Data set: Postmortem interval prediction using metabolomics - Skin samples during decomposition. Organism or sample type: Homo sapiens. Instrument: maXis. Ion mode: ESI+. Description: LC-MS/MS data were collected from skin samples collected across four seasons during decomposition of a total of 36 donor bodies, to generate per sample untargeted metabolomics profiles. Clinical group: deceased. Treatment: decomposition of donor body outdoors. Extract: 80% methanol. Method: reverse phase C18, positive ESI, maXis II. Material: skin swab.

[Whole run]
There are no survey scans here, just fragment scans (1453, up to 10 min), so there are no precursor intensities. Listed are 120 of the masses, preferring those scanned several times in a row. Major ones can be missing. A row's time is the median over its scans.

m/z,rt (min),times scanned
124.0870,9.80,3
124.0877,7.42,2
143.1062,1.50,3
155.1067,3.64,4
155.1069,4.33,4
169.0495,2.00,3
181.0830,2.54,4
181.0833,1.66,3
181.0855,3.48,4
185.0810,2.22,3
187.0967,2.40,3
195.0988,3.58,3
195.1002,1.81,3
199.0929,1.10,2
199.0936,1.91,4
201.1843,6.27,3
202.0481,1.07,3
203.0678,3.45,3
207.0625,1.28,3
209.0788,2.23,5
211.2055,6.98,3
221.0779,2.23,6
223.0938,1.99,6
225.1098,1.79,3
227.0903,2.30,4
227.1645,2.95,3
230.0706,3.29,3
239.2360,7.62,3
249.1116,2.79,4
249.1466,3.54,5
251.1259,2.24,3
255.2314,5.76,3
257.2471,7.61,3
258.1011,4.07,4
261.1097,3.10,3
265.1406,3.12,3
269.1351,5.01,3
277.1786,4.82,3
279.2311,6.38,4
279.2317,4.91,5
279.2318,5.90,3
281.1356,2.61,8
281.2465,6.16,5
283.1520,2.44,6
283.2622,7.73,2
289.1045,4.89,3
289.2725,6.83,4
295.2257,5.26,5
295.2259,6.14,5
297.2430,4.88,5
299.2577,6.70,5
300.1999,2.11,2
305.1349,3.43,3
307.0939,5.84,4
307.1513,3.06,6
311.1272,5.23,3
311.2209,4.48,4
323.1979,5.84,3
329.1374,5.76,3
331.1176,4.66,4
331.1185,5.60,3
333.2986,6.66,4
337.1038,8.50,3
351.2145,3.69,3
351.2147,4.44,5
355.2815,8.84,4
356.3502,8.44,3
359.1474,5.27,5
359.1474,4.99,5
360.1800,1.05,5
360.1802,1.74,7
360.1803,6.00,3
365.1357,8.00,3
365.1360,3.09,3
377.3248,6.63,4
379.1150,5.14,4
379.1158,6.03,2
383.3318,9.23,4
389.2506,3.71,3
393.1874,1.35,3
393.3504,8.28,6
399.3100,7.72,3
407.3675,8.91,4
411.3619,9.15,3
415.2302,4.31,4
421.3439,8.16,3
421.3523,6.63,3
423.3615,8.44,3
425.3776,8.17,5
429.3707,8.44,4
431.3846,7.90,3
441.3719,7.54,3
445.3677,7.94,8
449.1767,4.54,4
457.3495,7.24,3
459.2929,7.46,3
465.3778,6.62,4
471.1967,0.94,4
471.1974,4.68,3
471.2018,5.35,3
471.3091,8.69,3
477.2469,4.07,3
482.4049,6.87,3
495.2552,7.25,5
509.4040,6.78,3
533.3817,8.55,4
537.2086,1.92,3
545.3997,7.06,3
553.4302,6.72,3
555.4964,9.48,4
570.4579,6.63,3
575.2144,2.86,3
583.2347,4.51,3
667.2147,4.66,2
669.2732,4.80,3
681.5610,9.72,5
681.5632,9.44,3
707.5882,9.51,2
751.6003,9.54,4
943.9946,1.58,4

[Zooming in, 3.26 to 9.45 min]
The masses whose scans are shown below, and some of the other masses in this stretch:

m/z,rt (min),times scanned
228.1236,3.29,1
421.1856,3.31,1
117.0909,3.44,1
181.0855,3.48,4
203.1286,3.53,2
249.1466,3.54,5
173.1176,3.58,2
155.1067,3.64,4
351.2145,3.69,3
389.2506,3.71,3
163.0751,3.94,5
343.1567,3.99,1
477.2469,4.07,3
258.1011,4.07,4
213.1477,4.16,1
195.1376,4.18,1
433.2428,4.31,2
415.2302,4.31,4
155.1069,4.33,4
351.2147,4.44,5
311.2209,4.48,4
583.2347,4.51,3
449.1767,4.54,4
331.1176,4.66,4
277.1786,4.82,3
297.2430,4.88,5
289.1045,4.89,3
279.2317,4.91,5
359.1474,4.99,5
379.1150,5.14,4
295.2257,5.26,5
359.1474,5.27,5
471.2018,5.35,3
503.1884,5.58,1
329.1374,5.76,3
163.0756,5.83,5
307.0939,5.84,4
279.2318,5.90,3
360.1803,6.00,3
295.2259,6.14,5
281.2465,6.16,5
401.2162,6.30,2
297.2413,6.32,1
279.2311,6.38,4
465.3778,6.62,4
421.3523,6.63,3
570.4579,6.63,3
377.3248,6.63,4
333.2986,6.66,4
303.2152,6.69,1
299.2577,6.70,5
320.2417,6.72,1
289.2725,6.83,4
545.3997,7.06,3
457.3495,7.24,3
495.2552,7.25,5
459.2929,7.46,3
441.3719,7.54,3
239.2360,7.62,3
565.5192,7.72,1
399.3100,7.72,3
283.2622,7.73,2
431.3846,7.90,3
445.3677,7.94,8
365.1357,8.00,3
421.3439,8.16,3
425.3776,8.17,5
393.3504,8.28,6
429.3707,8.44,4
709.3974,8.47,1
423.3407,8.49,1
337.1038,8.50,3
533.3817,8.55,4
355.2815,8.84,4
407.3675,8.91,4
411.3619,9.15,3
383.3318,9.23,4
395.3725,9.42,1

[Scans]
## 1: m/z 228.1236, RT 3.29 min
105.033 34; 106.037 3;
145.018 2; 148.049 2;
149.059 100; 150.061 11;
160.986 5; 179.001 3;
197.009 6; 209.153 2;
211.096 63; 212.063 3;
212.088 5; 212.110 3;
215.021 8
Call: Likely 2-(2-Hydroxyethoxy)ethyl benzoate, O=C(OCCOCCO)c1ccccc1 (C11H14O4, [M+NH4]+). This scan alone may not settle the call. Confidence 0.71.
Peak assignments: 105.033: C7H5O+ benzoyl; 149.059: C9H9O2+ (*CCOC(=O)c1ccccc1); 211.096: C11H15O4+ (NH3 lost)
Structure candidates for C11H14O4 [M+NH4]+, most likely first: 2-(2-Hydroxyethoxy)ethyl benzoate, O=C(OCCOCCO)c1ccccc1: 71%; none of these: 29%

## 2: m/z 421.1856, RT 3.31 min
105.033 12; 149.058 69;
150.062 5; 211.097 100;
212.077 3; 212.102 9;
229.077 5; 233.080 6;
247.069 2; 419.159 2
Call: Comes out with scan 1, and the two masses fit one molecule, C11H14O4, as [M+NH4]+ there and [2M+H]+ here. That would make the ion C22H29O8+.
Peak assignments: 105.033: C7H5O+; 149.058: C9H9O2+; 211.097: C11H15O4+; 233.080: C13H13O4+

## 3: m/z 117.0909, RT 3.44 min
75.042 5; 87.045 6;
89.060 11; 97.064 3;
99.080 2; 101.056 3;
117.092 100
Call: Likely formula C6H12O2 ([M+H]+, ion C6H13O2+). Confidence 0.96. Likely class: Fatty Acyls.
Peak assignments: 87.045: C4H7O2+ (C2H6 lost); 89.060: C4H9O2+ (C2H4 lost); 99.080: C6H11O+ (H2O lost); 117.092: C6H13O2+ precursor
Structure candidates for C6H12O2 [M+H]+, most likely first: hexanoate, CCCCCC(=O)O: 37%; 4-Methylvaleric acid, CC(C)CCC(=O)O: 7%; 2-Methylvaleric Acid, CCCC(C)C(=O)O: 4%; 2,2-dimethylbutyric acid, CCC(C)(C)C(=O)O: 3%; 2-ethylbutyric acid, CCC(CC)C(=O)O: 3%; none of these: 46%

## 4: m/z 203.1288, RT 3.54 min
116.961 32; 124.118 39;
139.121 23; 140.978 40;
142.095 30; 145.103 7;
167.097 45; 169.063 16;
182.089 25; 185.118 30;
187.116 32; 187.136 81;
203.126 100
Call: The ion is C10H19O4+. This scan alone may not settle the call.

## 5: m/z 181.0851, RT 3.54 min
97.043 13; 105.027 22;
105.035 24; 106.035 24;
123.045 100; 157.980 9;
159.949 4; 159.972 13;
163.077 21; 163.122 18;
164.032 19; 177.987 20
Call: Likely formula C10H12O3 ([M+H]+, ion C10H13O3+). This scan alone may not settle the call. Confidence 0.92.
Peak assignments: 105.035: C7H5O+ (C3H8O2 lost); 123.045: C7H7O2+ (C3H6O lost); 163.077: C10H11O2+ (H2O lost)
Structure candidates for C10H12O3 [M+H]+, most likely first: 2-hydroxypropyl benzoate, CC(O)COC(=O)c1ccccc1: 10%; 3-hydroxypropyl benzoate, O=C(OCCCO)c1ccccc1: 6%; none of these: 84%

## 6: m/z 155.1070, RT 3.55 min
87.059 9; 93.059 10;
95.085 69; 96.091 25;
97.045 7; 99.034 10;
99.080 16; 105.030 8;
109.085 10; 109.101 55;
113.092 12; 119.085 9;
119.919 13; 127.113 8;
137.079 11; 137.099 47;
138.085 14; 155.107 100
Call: The ion is C9H15O2+.

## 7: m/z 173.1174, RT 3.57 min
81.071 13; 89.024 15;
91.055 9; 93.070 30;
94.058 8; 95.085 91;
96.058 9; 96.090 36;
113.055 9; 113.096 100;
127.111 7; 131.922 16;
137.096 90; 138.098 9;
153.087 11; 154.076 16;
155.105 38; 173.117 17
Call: Likely formula C9H16O3 ([M+H]+, ion C9H17O3+). Confidence 0.88.
Peak assignments: 81.071: C6H9+ (C3H8O3 lost); 89.024: C3H5O3+ (C6H12 lost); 91.055: C7H7+; 93.070: C7H9+; 95.085: C7H11+ (C2H6O3 lost); 113.096: C7H13O+ (C2H4O2 lost); 127.111: C8H15O+ (CH2O2 lost); 137.096: C9H13O+ (2 H2O lost); 173.117: C9H17O3+ precursor

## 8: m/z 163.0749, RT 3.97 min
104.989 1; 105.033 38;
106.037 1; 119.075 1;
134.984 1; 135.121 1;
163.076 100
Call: Likely formula C10H10O2 ([M+H]+, ion C10H11O2+). Confidence 0.95.
Peak assignments: 105.033: C7H5O+ (C3H6O lost); 163.076: C10H11O2+ precursor
Structure candidates for C10H10O2 [M+H]+, most likely first: Allyl benzoate, C=CCOC(=O)c1ccccc1: 27%; 1-(7-methoxycyclohepta-1,3,4,6-tetraen-1-yl)ethanone, COC1=CC=C=CC=C1C(C)=O: 11%; Benzoylacetone, CC(=O)CC(=O)c1ccccc1: 11%; none of these: 51%

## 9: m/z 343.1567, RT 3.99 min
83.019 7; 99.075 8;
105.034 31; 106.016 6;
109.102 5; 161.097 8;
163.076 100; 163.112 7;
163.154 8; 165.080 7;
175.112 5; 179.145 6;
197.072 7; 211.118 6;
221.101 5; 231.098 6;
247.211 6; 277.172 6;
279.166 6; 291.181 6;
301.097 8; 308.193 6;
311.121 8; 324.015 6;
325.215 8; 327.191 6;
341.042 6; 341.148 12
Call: Tentatively Di(propylene glycol) dibenzoate, CC(COCC(C)OC(=O)c1ccccc1)OC(=O)c1ccccc1 (C20H22O5, [M+H]+). This scan alone may not settle the call. Confidence 0.55.
Peak assignments: 105.034: C7H5O+; 109.102: C8H13+; 161.097: C11H13O+; 163.076: C10H11O2+; 163.112: C11H15O+; 175.112: C12H15O+; 179.145: C12H19O+
Structure candidates for C20H22O5 [M+H]+, most likely first: Di(propylene glycol) dibenzoate, CC(COCC(C)OC(=O)c1ccccc1)OC(=O)c1ccccc1: 55%; 2-(2-benzoyloxypropoxy)propyl benzoate, CC(COC(=O)c1ccccc1)OCC(C)OC(=O)c1ccccc1: 6%; 3-(3-benzoyloxypropoxy)propyl benzoate, O=C(OCCCOCCCOC(=O)c1ccccc1)c1ccccc1: 5%; none of these: 34%

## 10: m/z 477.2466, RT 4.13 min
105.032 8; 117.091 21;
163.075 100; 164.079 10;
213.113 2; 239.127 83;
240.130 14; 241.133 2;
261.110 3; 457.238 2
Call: The ion is C26H37O8+. Confidence 0.99.
Peak assignments: 105.032: C7H5O+; 117.091: C6H13O2+; 163.075: C10H11O2+; 239.127: C13H19O4+

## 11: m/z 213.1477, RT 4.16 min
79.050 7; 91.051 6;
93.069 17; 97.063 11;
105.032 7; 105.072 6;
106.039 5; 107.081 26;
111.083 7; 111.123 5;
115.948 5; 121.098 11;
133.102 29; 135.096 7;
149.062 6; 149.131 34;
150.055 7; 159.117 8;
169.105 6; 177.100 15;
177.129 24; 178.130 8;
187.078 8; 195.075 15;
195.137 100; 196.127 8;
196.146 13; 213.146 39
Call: The ion is C12H21O3+. Confidence 0.99.
Peak assignments: 93.069: C7H9+; 97.063: C6H9O+; 133.102: C10H13+; 149.131: C11H17+ (CH2O2 + H2O lost); 159.117: C12H15+ (3 H2O lost); 177.129: C12H17O+ (2 H2O lost); 195.137: C12H19O2+ (H2O lost)

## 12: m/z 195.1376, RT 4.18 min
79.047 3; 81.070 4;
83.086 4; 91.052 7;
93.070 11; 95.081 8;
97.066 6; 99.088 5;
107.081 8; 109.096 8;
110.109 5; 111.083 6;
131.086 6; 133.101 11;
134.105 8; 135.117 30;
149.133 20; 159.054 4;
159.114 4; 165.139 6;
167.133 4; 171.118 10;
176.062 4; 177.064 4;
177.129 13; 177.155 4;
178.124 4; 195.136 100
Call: The ion is C12H19O2+. Confidence 1.00.
Peak assignments: 81.070: C6H9+; 83.086: C6H11+; 93.070: C7H9+; 97.066: C6H9O+ (C6H10O lost); 131.086: C10H11+; 133.101: C10H13+ (C2H6O2 lost); 135.117: C10H15+ (C2H4O2 lost); 149.133: C11H17+ (CH2O2 lost); 177.129: C12H17O+ (H2O lost); 195.136: C12H19O2+ precursor

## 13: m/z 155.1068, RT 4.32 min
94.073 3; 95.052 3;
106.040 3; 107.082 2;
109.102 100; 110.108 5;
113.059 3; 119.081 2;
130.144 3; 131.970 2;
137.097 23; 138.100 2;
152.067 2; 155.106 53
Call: Likely formula C9H14O2 ([M+H]+, ion C9H15O2+). Confidence 0.96.
Peak assignments: 109.102: C8H13+ (CH2O2 lost); 137.097: C9H13O+ (H2O lost); 155.106: C9H15O2+ precursor
Structure candidates for C9H14O2 [M+H]+, most likely first: 2-nonen-4-olide, CCCCCC1C=CC(=O)O1: 43%; 2-butan-2-yl-2,3-dihydropyran-6-one, CCC(C)C1CC=CC(=O)O1: 5%; 2-butyl-3-methyl-2H-furan-5-one, CCCCC1OC(=O)C=C1C: 3%; none of these: 49%

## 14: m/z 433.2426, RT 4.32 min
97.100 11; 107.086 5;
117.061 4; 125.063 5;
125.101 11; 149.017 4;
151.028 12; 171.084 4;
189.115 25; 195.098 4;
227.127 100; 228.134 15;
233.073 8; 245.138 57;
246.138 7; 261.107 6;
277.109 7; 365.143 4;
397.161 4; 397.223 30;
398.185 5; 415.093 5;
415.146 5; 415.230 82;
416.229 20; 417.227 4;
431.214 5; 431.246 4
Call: Tentative composition C21H37O9+.
Peak assignments: 97.100: C7H13+; 107.086: C8H11+; 227.127: C12H19O4+; 245.138: C12H21O5+; 397.223: C21H33O7+ (2 H2O lost); 415.230: C21H35O8+ (H2O lost)

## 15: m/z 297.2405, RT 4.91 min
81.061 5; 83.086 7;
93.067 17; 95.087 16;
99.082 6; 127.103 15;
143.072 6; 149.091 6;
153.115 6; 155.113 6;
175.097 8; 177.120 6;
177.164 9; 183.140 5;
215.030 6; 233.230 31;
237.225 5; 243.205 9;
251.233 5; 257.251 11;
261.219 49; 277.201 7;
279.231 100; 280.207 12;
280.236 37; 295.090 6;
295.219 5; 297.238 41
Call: The ion is C18H33O3+. Confidence 0.92.
Peak assignments: 83.086: C6H11+; 95.087: C7H11+; 143.072: C7H11O3+; 177.164: C13H21+; 183.140: C11H19O2+; 261.219: C18H29O+ (2 H2O lost); 279.231: C18H31O2+ (H2O lost)
Structure candidates for C18H32O3 [M+H]+, most likely first: Rhizobialide, CCCCCCC(=O)CCCCCCCC1CCC(=O)O1: 8%; 8-hydroxy-14-pentyl-1-oxacyclotetradec-5-en-2-one, CCCCCC1CCCCCC(O)CC=CCCC(=O)O1: 3%; none of these: 89%

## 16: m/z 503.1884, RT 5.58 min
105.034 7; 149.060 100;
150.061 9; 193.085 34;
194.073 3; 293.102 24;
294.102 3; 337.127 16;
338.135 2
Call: Likely formula C26H30O10 ([M+H]+, ion C26H31O10+). Confidence 0.98.
Peak assignments: 105.034: C7H5O+; 149.060: C9H9O2+; 193.085: C11H13O3+; 293.102: C15H17O6+; 337.127: C17H21O7+
Structure candidates for C26H30O10 [M+H]+, most likely first: O=C(CCC(=O)OCCOCCOC(=O)c1ccccc1)OCCOCCOC(=O)c1ccccc1 (in silico): 22%; none of these: 78%

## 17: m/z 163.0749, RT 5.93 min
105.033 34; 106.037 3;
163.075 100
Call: The ion is C10H11O2+. Possibly formed in the source. Confidence 0.92.
Peak assignments: 105.033: C7H5O+ (C3H6O lost); 163.075: C10H11O2+ precursor

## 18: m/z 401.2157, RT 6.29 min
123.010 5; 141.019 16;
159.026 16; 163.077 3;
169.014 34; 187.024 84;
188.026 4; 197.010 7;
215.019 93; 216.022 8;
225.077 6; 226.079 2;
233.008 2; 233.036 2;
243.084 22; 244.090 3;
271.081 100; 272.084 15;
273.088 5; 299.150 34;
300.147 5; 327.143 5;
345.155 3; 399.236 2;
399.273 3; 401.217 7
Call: Likely formula C20H32O8 ([M+H]+, ion C20H33O8+). Confidence 0.98.
Peak assignments: 141.019: C6H5O4+; 169.014: C7H5O5+; 187.024: C7H7O6+; 197.010: C8H5O6+; 215.019: C8H7O7+; 225.077: C11H13O5+; 243.084: C11H15O6+; 271.081: C12H15O7+; 299.150: C15H23O6+; 327.143: C16H23O7+ (C4H10O lost); 401.217: C20H33O8+ precursor

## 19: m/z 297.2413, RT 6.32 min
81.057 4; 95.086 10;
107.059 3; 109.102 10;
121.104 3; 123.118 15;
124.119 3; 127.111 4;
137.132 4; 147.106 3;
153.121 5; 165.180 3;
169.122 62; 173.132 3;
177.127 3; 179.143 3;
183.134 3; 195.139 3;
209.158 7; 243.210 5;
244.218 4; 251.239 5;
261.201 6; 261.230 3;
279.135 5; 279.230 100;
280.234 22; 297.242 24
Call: The ion is C18H33O3+. Confidence 1.00.
Peak assignments: 95.086: C7H11+; 109.102: C8H13+; 123.118: C9H15+; 127.111: C8H15O+; 137.132: C10H17+; 169.122: C10H17O2+; 243.210: C18H27+ (3 H2O lost); 251.239: C17H31O+ (CH2O2 lost); 279.230: C18H31O2+ (H2O lost); 297.242: C18H33O3+ precursor

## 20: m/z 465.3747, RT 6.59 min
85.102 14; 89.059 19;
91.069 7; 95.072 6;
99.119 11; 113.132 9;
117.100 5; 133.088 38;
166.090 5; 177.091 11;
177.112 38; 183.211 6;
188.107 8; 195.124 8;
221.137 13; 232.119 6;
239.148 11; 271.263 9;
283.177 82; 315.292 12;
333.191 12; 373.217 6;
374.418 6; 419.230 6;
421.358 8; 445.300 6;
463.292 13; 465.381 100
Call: Likely formula C25H52O7 ([M+H]+, ion C25H53O7+). Confidence 0.92.
Peak assignments: 85.102: C6H13+; 113.132: C8H17+; 177.091: C11H13O2+; 183.211: C13H27+; 195.124: C8H19O5+; 239.148: C10H23O6+; 271.263: C17H35O2+; 283.177: C12H27O7+; 315.292: C19H39O3+; 465.381: C25H53O7+ precursor
Structure candidates for C25H52O7 [M+H]+, most likely first: CCCCCCCCCCCCCOCCOCCOCCOCCOCCOCCO: 33%; CC(C)CCCCCCCCCCOCCOCCOCCOCCOCCOCCO: 13%; none of these: 54%

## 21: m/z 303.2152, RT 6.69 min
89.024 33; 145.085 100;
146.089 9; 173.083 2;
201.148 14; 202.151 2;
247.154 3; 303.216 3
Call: Likely dibutyl 2-butoxybutanedioate, CCCCOC(=O)CC(OCCCC)C(=O)OCCCC (C16H30O5, [M+H]+). Confidence 0.72.
Peak assignments: 89.024: C3H5O3+; 145.085: C7H13O3+; 201.148: C11H21O3+; 303.216: C16H31O5+ precursor
Structure candidates for C16H30O5 [M+H]+, most likely first: dibutyl 2-butoxybutanedioate, CCCCOC(=O)CC(OCCCC)C(=O)OCCCC: 72%; bis(2-methylpropyl) 2-(2-methylpropoxy)butanedioate, CC(C)COC(=O)CC(OCC(C)C)C(=O)OCC(C)C: 3%; none of these: 25%

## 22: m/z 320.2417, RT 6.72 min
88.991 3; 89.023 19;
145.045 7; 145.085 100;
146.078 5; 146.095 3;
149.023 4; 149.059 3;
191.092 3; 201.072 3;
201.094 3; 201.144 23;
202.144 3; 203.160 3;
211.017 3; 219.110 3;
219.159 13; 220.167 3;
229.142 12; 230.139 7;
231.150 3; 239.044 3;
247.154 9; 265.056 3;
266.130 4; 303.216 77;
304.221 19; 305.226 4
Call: Comes out with scan 21, and the two masses fit one molecule, C16H30O5, as [M+H]+ there and [M+NH4]+ here. The ion is then C16H34NO5+.
Peak assignments: 89.023: C3H5O3+; 145.085: C7H13O3+; 219.159: C11H23O4+; 247.154: C12H23O5+ (C4H11N lost); 303.216: C16H31O5+ (NH3 lost)

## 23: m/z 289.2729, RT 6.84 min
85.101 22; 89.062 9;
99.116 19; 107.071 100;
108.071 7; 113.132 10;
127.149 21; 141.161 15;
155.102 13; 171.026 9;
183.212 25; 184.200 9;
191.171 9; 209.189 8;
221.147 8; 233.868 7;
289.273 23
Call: Likely formula C17H36O3 ([M+H]+, ion C17H37O3+). Confidence 0.94.
Peak assignments: 85.101: C6H13+; 99.116: C7H15+; 107.071: C4H11O3+; 113.132: C8H17+; 127.149: C9H19+; 183.212: C13H27+; 209.189: C14H25O+; 289.273: C17H37O3+ precursor
Structure candidates for C17H36O3 [M+H]+, most likely first: 2-(2-tridecoxyethoxy)ethanol, CCCCCCCCCCCCCOCCOCCO: 39%; 2-[2-(11-methyldodecoxy)ethoxy]ethanol, CC(C)CCCCCCCCCCOCCOCCO: 4%; none of these: 57%

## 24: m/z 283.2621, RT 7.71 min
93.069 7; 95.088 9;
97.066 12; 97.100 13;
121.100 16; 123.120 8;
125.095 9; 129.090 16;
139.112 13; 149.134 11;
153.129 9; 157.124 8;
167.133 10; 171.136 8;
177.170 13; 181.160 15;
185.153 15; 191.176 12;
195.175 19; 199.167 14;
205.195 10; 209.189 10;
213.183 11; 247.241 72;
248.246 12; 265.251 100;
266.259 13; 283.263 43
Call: The ion is C18H35O2+. Confidence 1.00.
Peak assignments: 93.069: C7H9+; 97.066: C6H9O+; 97.100: C7H13+; 121.100: C9H13+; 125.095: C8H13O+; 129.090: C7H13O2+; 139.112: C9H15O+; 149.134: C11H17+; 153.129: C10H17O+; 157.124: C9H17O2+; 171.136: C10H19O2+; 181.160: C12H21O+; 185.153: C11H21O2+ (C7H14 lost); 195.175: C13H23O+ (C5H12O lost); 205.195: C15H25+; 209.189: C14H25O+ (C4H10O lost); 213.183: C13H25O2+ (C5H10 lost); 247.241: C18H31+ (2 H2O lost); 265.251: C18H33O+ (H2O lost); 283.263: C18H35O2+ precursor

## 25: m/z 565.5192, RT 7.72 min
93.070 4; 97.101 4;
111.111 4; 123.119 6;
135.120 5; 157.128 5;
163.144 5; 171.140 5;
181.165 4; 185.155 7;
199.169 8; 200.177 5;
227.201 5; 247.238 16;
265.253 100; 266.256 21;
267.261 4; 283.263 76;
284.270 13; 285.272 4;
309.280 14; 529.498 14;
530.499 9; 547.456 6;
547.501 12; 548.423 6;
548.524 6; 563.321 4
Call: The ion is C36H69O4+. Confidence 1.00.
Peak assignments: 185.155: C11H21O2+; 199.169: C12H23O2+; 227.201: C14H27O2+; 265.253: C18H33O+; 283.263: C18H35O2+; 309.280: C20H37O2+; 529.498: C36H65O2+ (2 H2O lost)

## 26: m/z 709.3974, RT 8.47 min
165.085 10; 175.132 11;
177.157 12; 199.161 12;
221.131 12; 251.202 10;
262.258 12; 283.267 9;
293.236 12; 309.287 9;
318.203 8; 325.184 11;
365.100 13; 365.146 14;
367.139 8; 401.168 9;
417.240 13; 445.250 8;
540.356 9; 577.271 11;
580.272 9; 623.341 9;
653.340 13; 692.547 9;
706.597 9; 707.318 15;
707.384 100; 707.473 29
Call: Ion C40H50FN8O3+; neutral C40H49FN8O3, RDBE 20; structure open.
Peak assignments: 199.161: C11H20FN2+; 262.258: C12H32N5O+; 325.184: C19H22FN4+; 580.272: C34H35FN5O3+; 653.340: C36H42FN8O3+ (C4H8 lost)

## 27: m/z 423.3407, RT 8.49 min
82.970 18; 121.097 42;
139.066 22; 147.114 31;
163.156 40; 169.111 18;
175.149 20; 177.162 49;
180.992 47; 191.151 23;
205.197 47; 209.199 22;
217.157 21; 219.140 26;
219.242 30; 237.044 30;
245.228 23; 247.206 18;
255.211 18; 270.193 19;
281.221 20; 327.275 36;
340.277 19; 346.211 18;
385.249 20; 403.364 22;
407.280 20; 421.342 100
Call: Low-mass fragments fit 163.156 C6H19N4O+. No confident formula. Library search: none.

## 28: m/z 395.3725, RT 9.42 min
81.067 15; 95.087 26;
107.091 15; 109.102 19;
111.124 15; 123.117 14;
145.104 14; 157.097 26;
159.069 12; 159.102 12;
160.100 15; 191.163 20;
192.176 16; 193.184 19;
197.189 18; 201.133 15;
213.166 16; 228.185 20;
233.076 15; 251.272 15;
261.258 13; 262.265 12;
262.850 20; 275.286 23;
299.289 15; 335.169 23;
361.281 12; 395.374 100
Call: Low-mass fragments fit 109.102 C8H13+, 95.087 C7H11+. No confident formula. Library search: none.

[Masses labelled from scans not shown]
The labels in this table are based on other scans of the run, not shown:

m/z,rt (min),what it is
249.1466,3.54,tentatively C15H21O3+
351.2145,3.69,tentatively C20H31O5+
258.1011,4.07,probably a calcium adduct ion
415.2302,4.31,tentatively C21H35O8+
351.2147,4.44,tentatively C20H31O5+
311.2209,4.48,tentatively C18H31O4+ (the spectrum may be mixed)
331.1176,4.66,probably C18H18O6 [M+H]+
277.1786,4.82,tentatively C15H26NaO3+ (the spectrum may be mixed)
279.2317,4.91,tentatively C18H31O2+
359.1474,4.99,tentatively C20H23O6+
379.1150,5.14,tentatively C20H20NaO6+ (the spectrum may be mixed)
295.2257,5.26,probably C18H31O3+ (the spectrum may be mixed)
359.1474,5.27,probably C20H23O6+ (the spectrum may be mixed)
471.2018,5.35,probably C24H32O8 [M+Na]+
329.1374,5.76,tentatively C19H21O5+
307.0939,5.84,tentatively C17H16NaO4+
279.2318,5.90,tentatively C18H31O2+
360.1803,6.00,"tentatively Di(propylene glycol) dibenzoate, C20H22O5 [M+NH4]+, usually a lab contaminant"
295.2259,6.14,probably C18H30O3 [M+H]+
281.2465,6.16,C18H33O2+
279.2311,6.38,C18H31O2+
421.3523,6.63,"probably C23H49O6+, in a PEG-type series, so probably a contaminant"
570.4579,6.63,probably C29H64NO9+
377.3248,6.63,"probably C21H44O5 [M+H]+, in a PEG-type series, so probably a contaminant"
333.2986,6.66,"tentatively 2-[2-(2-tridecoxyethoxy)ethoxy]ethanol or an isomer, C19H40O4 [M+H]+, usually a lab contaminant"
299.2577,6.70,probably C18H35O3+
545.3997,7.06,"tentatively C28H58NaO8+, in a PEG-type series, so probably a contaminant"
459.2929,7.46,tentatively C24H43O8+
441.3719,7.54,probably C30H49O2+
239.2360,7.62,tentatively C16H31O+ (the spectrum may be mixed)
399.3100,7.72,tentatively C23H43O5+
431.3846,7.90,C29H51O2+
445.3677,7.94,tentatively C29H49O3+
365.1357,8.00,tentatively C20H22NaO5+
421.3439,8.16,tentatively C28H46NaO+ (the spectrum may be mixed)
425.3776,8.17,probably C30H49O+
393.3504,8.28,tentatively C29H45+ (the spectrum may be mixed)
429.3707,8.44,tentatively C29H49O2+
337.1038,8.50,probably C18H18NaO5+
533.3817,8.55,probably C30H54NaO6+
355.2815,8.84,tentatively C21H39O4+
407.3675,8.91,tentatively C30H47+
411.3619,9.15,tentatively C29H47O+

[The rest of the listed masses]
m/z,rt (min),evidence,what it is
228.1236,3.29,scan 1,"likely 2-(2-Hydroxyethoxy)ethyl benzoate, C11H14O4 [M+NH4]+, usually a lab contaminant"
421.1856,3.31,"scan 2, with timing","probably [2M+H]+ of the molecule that gives 228.1236 (likely 2-(2-Hydroxyethoxy)ethyl benzoate), usually a lab contaminant"
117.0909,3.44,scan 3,probably C6H12O2 [M+H]+
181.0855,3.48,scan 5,probably C10H12O3 [M+H]+
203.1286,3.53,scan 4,probably C10H19O4+
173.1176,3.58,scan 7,probably C9H16O3 [M+H]+
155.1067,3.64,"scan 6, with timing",probably [M+H-H2O]+ of the molecule that gives 173.1176 (C9H16O3)
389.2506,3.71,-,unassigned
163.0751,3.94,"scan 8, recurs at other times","probably C10H10O2 [M+H]+ (perhaps background, or a peak's tail)"
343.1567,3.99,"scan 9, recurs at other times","tentatively Di(propylene glycol) dibenzoate, C20H22O5 [M+H]+, usually a lab contaminant (perhaps background, or a peak's tail)"
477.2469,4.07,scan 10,C26H37O8+
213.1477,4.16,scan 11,C12H21O3+
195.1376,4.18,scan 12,C12H19O2+
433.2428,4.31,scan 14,tentatively C21H37O9+
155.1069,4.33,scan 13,probably C9H14O2 [M+H]+
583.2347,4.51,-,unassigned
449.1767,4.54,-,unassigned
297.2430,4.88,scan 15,C18H33O3+
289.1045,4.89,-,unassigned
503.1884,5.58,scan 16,probably C26H30O10 [M+H]+
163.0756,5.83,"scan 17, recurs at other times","C10H11O2+ (perhaps background, or a peak's tail)"
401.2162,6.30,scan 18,probably C20H32O8 [M+H]+
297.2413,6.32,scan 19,C18H33O3+
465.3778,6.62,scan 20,"probably C25H52O7 [M+H]+, in a PEG-type series, so probably a contaminant"
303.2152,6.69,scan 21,"likely dibutyl 2-butoxybutanedioate, C16H30O5 [M+H]+, usually a lab contaminant"
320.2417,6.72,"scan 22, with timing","probably [M+NH4]+ of the molecule that gives 303.2152 (likely dibutyl 2-butoxybutanedioate), usually a lab contaminant"
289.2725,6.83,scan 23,"probably C17H36O3 [M+H]+, in a PEG-type series, so probably a contaminant"
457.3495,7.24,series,"likely a PEG-type polymer or detergent, one of a series 44.026 Da apart in neutral mass"
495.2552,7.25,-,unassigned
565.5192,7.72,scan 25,C36H69O4+
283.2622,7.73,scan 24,C18H35O2+
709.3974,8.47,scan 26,C40H50FN8O3+
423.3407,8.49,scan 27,unassigned
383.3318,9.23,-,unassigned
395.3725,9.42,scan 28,unassigned

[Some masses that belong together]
- At 3.29 min, 2 masses probably come from one molecule, likely 2-(2-Hydroxyethoxy)ethyl benzoate (C11H14O4), usually a lab contaminant: 228.1236 [M+NH4]+ and 421.1856 [2M+H]+.
- At 3.58 min, 2 masses probably come from one molecule, C9H16O3: 173.1176 [M+H]+ and 155.1067 [M+H-H2O]+.
- At 6.69 min, 2 masses probably come from one molecule, likely dibutyl 2-butoxybutanedioate (C16H30O5), usually a lab contaminant: 303.2152 [M+H]+ and 320.2417 [M+NH4]+.